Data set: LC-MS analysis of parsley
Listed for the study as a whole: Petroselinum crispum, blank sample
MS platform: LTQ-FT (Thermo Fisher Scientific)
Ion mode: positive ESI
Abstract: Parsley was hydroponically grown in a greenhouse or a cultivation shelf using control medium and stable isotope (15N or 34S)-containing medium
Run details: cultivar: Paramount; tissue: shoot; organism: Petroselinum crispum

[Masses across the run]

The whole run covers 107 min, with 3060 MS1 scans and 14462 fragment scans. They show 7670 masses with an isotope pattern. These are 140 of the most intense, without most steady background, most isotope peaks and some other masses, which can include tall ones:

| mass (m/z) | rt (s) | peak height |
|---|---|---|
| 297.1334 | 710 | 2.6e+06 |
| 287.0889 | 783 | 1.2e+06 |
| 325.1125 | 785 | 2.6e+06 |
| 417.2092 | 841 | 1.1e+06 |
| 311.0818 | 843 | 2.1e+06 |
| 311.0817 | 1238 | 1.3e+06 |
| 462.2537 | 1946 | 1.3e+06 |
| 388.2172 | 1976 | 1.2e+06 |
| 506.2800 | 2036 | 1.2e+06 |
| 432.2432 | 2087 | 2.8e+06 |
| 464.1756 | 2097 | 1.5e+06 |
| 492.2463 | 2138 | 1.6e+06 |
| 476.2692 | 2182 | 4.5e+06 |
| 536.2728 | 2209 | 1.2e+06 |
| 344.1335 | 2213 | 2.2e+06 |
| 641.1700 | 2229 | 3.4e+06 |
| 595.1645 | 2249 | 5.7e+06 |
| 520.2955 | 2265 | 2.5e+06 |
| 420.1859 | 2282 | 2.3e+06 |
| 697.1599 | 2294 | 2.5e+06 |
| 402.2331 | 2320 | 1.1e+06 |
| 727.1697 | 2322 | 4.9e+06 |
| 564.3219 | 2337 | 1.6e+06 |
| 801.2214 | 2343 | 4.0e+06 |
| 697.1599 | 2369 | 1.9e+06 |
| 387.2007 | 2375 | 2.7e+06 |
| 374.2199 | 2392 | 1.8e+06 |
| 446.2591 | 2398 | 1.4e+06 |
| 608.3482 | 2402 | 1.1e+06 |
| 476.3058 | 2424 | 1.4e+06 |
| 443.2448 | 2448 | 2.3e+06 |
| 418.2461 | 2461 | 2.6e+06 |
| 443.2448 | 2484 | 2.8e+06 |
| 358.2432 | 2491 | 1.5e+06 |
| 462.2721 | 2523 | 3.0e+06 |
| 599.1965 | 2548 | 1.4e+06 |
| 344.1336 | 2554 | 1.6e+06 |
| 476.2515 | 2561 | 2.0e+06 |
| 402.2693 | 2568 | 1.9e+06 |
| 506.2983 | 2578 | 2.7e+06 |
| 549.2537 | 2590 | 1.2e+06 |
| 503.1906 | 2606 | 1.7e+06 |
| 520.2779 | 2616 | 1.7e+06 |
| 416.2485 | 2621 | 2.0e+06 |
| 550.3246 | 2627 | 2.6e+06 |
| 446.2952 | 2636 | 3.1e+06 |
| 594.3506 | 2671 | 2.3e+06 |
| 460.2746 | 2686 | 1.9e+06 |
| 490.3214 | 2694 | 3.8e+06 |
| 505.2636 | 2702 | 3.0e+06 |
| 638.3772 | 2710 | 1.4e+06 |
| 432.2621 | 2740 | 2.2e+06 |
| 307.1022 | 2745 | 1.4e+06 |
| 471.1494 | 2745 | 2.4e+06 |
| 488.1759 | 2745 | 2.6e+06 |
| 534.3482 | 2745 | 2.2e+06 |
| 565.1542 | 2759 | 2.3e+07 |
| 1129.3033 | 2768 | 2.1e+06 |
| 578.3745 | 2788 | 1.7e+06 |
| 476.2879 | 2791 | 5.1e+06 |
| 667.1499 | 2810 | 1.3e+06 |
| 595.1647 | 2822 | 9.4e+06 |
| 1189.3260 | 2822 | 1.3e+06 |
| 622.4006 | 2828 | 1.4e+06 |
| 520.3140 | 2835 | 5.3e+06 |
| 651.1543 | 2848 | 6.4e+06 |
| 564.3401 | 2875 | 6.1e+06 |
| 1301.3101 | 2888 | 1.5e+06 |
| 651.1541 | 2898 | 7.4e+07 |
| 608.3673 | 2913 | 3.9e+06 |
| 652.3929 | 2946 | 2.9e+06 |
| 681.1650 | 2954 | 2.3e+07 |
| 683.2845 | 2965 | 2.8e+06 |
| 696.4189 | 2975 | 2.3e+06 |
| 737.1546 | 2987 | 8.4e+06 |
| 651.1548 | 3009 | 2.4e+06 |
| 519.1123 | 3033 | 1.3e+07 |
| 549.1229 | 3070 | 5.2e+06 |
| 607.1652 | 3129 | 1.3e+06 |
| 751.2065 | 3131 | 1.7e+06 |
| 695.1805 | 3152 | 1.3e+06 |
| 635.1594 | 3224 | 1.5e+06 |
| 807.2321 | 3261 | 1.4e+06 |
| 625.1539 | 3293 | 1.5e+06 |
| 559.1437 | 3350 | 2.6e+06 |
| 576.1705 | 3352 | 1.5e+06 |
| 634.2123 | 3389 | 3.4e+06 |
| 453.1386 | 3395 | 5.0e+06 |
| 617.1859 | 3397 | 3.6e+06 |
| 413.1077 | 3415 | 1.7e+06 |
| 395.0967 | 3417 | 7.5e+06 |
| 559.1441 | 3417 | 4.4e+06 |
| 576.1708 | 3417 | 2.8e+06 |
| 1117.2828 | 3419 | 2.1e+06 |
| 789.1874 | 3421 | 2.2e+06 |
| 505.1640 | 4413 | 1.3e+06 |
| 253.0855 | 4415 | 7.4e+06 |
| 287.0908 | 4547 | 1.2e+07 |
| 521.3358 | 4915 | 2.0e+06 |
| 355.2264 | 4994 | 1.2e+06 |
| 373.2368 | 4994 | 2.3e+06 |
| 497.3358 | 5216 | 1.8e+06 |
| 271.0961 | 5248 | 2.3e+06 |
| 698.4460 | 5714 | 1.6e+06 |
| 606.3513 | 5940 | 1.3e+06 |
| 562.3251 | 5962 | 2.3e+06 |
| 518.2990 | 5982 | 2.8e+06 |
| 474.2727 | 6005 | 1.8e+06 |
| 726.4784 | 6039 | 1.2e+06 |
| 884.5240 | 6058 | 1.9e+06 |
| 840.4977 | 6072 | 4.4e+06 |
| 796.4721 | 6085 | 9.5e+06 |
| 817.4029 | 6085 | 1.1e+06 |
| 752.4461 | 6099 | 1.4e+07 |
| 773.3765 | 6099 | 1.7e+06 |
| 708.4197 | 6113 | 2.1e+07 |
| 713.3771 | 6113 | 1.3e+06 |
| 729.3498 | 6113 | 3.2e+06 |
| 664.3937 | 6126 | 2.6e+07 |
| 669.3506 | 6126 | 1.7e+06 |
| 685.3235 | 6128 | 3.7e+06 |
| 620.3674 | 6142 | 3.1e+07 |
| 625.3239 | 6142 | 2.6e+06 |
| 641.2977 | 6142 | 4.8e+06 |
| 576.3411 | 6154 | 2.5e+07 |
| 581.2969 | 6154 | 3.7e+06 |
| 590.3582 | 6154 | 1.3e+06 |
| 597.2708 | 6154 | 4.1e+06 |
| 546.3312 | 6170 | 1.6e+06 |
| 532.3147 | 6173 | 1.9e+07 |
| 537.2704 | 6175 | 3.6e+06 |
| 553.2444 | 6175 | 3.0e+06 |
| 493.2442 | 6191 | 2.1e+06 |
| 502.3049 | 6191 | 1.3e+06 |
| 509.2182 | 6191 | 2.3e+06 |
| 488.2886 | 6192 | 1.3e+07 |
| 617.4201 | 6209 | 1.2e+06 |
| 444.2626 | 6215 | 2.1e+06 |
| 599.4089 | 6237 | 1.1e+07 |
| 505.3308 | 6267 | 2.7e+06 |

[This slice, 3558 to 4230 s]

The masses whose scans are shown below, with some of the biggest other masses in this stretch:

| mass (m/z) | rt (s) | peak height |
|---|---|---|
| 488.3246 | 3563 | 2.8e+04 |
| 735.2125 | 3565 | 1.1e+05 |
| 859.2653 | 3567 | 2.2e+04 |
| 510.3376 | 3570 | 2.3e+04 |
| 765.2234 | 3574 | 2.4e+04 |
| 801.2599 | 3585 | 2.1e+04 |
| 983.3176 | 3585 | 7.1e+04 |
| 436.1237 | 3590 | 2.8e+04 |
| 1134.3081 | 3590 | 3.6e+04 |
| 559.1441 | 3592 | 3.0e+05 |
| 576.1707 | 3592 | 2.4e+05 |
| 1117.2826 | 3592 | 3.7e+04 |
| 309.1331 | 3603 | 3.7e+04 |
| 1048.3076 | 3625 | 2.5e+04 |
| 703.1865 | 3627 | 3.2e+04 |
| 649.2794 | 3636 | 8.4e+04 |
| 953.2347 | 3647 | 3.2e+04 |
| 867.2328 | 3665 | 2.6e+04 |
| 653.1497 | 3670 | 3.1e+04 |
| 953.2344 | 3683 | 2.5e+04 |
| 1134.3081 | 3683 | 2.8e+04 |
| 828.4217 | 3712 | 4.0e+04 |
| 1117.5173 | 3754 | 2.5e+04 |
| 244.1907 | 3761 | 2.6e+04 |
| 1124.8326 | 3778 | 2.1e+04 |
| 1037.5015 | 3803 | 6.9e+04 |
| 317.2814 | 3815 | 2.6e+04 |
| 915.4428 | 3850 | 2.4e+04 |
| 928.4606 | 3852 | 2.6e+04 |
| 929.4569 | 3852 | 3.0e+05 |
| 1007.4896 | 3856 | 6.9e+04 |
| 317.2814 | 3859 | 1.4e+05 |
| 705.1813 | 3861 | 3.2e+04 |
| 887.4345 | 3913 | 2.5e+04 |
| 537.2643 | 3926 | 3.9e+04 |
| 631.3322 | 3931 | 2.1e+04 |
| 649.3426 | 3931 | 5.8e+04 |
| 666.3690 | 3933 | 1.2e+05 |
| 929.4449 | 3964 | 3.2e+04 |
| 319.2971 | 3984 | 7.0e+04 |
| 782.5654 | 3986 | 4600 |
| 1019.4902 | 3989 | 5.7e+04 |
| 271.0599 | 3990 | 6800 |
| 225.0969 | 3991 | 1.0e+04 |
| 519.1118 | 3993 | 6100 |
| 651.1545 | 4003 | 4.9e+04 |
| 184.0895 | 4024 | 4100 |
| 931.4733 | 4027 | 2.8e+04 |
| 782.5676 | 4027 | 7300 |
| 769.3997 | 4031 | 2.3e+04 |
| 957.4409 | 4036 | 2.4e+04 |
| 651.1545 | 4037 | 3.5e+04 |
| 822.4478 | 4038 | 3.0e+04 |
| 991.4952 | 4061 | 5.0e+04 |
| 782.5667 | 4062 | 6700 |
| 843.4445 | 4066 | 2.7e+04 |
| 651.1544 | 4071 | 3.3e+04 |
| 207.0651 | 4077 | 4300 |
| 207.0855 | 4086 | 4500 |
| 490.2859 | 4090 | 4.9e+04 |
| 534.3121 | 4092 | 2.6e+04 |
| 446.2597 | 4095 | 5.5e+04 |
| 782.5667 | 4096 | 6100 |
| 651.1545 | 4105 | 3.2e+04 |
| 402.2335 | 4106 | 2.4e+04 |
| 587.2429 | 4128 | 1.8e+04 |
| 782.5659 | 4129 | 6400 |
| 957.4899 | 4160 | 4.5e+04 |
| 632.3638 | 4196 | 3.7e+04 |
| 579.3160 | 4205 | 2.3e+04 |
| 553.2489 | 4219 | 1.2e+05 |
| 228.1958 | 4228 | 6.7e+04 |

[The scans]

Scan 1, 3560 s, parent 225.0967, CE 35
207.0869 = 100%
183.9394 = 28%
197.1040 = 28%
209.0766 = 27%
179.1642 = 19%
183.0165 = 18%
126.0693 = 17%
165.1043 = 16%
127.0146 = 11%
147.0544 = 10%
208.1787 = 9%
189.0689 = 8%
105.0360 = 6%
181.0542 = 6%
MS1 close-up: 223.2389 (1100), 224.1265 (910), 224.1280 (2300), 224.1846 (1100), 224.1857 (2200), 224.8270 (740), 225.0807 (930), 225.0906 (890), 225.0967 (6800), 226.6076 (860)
Neutral losses: H2O to 207.0869. Tentative formulas, best first: C8H17O7+, score 0.28.

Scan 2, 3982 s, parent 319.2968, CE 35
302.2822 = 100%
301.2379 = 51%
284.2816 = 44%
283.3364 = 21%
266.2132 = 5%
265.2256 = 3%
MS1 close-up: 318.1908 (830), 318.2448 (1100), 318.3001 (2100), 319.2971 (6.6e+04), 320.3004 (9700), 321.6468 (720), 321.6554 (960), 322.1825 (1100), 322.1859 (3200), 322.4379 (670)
Ion formula probably C20H40NaO+. Some main peaks are unassigned, so the spectrum may be mixed.

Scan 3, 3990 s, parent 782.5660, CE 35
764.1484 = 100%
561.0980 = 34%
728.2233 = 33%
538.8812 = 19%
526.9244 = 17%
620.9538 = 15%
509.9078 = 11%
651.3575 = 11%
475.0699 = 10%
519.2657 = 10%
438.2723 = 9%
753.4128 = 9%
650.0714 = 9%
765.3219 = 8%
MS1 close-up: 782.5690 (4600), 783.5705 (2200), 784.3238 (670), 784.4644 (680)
Ion formula probably C44H81NO8P+. This scan alone may not settle the call. Some main peaks are unassigned, so the spectrum may be mixed.

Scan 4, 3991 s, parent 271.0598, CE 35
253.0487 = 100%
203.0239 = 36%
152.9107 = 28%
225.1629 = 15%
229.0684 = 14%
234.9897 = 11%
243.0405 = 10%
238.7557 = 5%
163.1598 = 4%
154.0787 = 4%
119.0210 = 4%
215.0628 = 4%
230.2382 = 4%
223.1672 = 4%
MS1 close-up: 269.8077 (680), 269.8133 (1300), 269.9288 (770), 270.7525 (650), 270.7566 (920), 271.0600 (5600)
Ion formula probably C15H11O5+.

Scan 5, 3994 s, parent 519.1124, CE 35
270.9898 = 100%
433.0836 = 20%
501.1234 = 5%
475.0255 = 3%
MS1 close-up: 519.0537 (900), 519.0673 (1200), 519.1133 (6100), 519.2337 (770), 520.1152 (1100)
Tentative formulas, best first: C18H24N4O12P+, score 0.09.

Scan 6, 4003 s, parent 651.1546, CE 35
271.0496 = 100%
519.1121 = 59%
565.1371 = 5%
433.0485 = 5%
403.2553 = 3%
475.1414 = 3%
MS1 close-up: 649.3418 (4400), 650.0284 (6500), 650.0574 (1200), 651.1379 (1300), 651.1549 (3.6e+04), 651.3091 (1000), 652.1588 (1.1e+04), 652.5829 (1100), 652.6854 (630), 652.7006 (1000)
Neutral losses: C5H8O4 to 519.1121. Tentative formulas, best first: C21H37N2O17P2+, score 0.12.

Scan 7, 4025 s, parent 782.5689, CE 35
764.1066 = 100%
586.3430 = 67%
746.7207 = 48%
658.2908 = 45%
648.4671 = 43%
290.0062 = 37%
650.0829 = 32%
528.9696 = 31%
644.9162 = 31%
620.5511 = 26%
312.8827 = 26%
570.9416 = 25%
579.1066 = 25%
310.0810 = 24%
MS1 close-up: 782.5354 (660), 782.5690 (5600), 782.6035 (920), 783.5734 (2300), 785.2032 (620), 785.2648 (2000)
Ion formula probably C44H81NO8P+. Some main peaks are unassigned, so the spectrum may be mixed.

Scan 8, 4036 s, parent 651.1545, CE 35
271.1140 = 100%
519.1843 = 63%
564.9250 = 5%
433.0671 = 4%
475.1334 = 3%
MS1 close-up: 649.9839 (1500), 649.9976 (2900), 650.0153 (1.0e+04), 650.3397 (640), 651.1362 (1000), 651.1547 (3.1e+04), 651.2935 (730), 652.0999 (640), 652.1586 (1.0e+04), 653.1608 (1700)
Composition C29H31O17+; not identified further. This scan alone may not settle the call.

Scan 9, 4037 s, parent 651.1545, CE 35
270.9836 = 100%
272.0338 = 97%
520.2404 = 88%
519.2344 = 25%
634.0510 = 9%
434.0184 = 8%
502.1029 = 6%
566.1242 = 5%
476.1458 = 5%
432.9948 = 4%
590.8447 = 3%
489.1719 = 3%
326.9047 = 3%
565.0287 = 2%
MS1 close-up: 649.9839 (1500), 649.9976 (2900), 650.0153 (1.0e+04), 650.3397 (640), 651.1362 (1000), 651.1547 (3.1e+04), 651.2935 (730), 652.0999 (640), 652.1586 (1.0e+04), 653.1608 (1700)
Composition C29H31O17+; not identified further. This scan alone may not settle the call. Some main peaks are unassigned, so the spectrum may be mixed.

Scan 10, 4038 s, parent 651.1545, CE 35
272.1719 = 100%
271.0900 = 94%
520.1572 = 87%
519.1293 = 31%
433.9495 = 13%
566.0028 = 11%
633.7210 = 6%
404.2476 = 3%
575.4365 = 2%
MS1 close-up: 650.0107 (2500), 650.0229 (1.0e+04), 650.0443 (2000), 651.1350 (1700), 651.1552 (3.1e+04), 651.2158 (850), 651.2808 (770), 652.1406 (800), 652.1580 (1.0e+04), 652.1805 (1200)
Composition C29H31O17+; not identified further. This scan alone may not settle the call. Some main peaks are unassigned, so the spectrum may be mixed.

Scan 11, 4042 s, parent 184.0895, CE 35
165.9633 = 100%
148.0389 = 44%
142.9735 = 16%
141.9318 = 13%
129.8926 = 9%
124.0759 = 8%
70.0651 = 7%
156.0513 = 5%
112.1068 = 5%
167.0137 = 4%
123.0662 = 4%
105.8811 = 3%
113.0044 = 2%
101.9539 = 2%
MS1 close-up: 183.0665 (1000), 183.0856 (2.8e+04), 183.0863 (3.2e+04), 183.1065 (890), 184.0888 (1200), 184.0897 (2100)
Unassigned.

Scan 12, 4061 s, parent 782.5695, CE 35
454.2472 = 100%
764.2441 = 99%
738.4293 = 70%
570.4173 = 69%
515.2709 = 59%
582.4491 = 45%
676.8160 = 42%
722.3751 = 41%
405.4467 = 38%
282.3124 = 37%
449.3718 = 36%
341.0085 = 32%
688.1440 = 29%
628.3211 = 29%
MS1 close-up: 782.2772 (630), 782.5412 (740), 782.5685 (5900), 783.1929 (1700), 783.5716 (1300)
Tentatively the lipid PC 36:4 (C44H80NO8P, [M+H]+). Some main peaks are unassigned, so the spectrum may be mixed.

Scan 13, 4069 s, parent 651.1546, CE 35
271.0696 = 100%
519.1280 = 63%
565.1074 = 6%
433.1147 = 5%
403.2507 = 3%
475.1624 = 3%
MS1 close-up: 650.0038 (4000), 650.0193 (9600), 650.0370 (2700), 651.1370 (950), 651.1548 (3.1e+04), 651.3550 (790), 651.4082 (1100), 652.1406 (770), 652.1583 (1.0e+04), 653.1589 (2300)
Composition C29H31O17+; not identified further. This scan alone may not settle the call. Some main peaks are unassigned, so the spectrum may be mixed.

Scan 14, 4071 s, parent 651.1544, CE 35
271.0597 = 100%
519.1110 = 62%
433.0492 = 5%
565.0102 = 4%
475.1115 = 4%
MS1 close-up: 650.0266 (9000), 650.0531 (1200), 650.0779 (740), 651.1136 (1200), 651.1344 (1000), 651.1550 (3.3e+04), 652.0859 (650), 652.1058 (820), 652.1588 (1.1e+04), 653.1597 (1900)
C29H31O17+; most likely C29H30O17 as [M+H]+. No structure assigned. Estimated probability 0.72.
Fragment ions:
  271.0597 C15H11O5+

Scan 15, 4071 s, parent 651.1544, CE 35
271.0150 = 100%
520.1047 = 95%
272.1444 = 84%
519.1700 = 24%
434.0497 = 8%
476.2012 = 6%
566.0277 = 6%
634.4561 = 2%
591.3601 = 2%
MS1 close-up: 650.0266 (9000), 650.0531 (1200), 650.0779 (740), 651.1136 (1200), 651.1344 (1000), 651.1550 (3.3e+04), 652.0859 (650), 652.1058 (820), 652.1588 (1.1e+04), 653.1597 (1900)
Composition C29H31O17+; not identified further. This scan alone may not settle the call.

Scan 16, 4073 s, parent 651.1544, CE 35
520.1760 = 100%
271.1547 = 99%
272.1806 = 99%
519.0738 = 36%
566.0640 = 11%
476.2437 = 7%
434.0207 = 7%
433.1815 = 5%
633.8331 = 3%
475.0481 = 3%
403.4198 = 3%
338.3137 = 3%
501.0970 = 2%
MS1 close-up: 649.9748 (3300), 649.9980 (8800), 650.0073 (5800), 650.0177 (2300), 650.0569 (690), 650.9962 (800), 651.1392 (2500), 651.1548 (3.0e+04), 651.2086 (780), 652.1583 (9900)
Composition C29H31O17+; not identified further. This scan alone may not settle the call. Some main peaks are unassigned, so the spectrum may be mixed.

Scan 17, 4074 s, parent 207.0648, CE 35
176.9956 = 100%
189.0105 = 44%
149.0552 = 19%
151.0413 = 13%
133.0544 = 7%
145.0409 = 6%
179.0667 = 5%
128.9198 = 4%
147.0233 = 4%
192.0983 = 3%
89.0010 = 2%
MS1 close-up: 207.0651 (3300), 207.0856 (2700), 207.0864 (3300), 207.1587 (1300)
Ion formula probably C11H11O4+. This spectrum alone may not be enough to confirm it. Some main peaks are unassigned, so the spectrum may be mixed. The spectrum may be mixed.

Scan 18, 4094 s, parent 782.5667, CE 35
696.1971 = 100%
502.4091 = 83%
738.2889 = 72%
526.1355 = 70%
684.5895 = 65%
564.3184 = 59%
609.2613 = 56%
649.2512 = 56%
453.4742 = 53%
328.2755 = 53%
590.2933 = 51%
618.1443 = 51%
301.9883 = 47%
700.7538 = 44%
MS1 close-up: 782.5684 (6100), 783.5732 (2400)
Ion formula probably C44H81NO8P+. This scan alone may not settle the call. Some main peaks are unassigned, so the spectrum may be mixed.

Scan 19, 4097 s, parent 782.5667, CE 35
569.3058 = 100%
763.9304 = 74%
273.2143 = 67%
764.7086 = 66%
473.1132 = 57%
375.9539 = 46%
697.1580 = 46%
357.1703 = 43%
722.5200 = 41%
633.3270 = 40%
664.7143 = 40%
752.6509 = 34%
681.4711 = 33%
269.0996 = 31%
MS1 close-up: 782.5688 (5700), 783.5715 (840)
Ion formula probably C44H81NO8P+. This scan alone may not settle the call. Some main peaks are unassigned, so the spectrum may be mixed.

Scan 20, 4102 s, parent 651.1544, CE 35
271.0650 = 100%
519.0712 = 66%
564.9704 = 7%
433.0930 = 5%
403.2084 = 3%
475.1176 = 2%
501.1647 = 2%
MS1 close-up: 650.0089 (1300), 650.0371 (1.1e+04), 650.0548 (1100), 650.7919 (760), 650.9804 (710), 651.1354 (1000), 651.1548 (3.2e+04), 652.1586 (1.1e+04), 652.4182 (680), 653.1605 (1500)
Ion formula probably C29H31O17+. Estimated probability 0.70.
Structure candidates, most likely first:
  Malonylapiin, O=C(O)CC(=O)OCC1OC(Oc2cc(O)c3c(=O)cc(-c4ccc(O)cc4)oc3c2)C(OC2OCC(O)(CO)C2O)C(O)C1O as [M+H]+ 7%
  O=C(O)CC(=O)OCC1OC(Oc2cc3c(O)cc(O)cc3[o+]c2-c2ccc(O)cc2)C(OC2OCC(O)C(O)C2O)C(O)C1O as [M]+ 4%
  other 89%
Fragment ions:
  271.0650 C8H15O10+

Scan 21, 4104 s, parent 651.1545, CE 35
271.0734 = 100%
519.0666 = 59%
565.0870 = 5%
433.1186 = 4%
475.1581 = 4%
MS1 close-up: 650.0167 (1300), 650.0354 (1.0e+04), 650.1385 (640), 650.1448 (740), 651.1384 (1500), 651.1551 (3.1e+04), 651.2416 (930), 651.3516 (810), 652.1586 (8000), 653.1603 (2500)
Tentative formulas, best first: C23H32N4O16P+, score 0.14.

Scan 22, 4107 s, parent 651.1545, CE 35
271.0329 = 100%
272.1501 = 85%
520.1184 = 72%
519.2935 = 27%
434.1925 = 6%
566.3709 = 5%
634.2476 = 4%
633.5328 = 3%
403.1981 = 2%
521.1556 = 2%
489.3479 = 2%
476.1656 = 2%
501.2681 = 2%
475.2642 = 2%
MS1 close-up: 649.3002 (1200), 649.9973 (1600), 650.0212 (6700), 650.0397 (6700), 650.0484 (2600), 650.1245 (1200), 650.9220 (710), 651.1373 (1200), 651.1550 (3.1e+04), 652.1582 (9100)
Tentative formulas, best first: C23H32N4O16P+, score 0.10.

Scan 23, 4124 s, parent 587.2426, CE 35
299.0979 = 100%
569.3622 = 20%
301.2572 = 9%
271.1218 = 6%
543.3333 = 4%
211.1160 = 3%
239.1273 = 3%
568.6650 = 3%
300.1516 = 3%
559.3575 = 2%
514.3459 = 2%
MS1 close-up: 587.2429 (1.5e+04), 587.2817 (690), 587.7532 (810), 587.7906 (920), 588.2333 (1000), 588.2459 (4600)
Tentative formulas, best first: C30H39N2O8S+, score 0.09.

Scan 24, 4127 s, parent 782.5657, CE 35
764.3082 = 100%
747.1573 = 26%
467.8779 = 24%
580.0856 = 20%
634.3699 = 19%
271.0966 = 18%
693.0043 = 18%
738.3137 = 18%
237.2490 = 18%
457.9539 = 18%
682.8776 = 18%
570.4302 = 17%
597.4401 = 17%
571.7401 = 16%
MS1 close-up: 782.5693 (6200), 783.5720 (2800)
Ion formula probably C44H81NO8P+. This scan alone may not settle the call. Some main peaks are unassigned, so the spectrum may be mixed.

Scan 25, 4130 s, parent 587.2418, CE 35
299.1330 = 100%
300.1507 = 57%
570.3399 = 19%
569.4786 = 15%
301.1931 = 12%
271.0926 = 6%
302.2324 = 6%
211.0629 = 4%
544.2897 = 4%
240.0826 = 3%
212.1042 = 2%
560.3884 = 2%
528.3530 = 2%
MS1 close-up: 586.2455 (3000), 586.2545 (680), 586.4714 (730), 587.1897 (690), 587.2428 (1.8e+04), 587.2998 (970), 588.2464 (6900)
Tentative formulas, best first: C30H39N2O8S+, score 0.14.

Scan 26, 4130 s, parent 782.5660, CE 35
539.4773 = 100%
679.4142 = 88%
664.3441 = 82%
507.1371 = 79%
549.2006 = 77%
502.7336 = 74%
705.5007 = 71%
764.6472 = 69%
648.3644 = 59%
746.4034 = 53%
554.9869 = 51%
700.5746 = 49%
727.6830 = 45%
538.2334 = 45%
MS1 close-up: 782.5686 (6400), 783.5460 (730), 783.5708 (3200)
Ion formula probably C44H81NO8P+. This scan alone may not settle the call. Some main peaks are unassigned, so the spectrum may be mixed.

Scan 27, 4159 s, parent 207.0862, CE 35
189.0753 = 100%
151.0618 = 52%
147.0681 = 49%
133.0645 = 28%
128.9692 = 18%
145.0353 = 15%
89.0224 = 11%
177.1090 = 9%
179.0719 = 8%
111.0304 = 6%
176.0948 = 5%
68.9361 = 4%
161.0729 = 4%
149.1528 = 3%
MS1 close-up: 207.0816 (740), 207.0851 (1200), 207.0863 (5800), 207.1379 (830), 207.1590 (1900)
Ion formula probably C8H15O6+. Some main peaks are unassigned, so the spectrum may be mixed.

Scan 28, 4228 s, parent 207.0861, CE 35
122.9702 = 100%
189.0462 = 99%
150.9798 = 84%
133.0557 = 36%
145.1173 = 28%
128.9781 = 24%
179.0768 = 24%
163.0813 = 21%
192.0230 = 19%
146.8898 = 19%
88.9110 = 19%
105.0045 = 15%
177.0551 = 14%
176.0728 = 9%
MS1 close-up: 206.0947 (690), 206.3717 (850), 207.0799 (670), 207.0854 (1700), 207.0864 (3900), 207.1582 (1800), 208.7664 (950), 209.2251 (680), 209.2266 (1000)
No confident match or formula. The spectrum may be mixed.

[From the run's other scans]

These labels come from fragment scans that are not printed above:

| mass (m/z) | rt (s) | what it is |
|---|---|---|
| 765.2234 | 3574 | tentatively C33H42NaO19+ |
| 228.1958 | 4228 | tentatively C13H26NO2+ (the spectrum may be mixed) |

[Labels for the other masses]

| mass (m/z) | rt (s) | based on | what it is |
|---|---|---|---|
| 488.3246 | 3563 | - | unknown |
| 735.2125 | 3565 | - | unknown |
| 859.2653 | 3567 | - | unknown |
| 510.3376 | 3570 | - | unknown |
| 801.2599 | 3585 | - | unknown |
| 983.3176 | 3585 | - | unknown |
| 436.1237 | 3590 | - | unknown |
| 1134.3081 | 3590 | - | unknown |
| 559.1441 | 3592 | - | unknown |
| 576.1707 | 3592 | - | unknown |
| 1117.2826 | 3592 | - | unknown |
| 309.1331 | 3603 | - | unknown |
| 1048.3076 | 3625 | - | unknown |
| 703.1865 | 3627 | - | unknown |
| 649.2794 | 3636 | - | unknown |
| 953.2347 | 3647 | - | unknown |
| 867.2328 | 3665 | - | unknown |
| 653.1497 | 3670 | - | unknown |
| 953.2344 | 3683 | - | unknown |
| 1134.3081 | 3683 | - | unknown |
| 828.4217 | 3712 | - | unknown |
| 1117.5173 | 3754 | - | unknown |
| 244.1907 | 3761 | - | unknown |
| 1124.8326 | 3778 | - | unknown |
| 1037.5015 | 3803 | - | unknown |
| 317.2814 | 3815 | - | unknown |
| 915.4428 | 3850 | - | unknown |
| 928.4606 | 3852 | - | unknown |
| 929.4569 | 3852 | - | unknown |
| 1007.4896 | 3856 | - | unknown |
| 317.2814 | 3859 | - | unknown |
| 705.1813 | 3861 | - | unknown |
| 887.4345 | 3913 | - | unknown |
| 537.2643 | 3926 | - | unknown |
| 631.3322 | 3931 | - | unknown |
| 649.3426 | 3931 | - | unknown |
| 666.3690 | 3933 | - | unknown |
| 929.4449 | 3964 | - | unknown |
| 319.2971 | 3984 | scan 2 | tentatively C20H40NaO+ (the spectrum may be mixed) |
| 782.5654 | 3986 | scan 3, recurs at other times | tentatively C44H81NO8P+ (the spectrum may be mixed) (perhaps background, or a peak's tail) |
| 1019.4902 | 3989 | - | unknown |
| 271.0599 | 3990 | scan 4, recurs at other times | tentatively C15H11O5+ (perhaps background, or a peak's tail) |
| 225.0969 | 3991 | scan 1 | unknown |
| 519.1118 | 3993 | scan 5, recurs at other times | unknown (perhaps background, or a peak's tail) |
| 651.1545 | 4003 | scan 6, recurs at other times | unknown (perhaps background, or a peak's tail) |
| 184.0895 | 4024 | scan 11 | unknown |
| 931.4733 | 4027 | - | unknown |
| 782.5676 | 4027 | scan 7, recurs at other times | tentatively C44H81NO8P+ (the spectrum may be mixed) (perhaps background, or a peak's tail) |
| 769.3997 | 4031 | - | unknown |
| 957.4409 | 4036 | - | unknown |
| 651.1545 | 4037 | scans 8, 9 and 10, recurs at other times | probably C29H31O17+ (perhaps background, or a peak's tail) |
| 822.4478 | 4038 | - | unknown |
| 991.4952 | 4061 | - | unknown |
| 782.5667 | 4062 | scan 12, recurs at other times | tentatively PC 36:4, C44H80NO8P [M+H]+ (the spectrum may be mixed) (perhaps background, or a peak's tail) |
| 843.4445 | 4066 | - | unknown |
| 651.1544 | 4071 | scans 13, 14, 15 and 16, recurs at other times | probably C29H30O17 [M+H]+ (perhaps background, or a peak's tail) |
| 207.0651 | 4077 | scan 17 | tentatively C11H11O4+ (the spectrum may be mixed) |
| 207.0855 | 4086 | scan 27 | tentatively C8H15O6+ (the spectrum may be mixed) |
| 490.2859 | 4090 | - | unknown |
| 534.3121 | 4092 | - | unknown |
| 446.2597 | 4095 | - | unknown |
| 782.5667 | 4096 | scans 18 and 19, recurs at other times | tentatively C44H81NO8P+ (the spectrum may be mixed) (perhaps background, or a peak's tail) |
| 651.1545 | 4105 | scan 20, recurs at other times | tentatively C29H31O17+ (perhaps background, or a peak's tail) |
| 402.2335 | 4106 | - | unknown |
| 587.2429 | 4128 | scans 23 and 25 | unknown |
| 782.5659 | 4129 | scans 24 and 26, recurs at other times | tentatively C44H81NO8P+ (the spectrum may be mixed) (perhaps background, or a peak's tail) |
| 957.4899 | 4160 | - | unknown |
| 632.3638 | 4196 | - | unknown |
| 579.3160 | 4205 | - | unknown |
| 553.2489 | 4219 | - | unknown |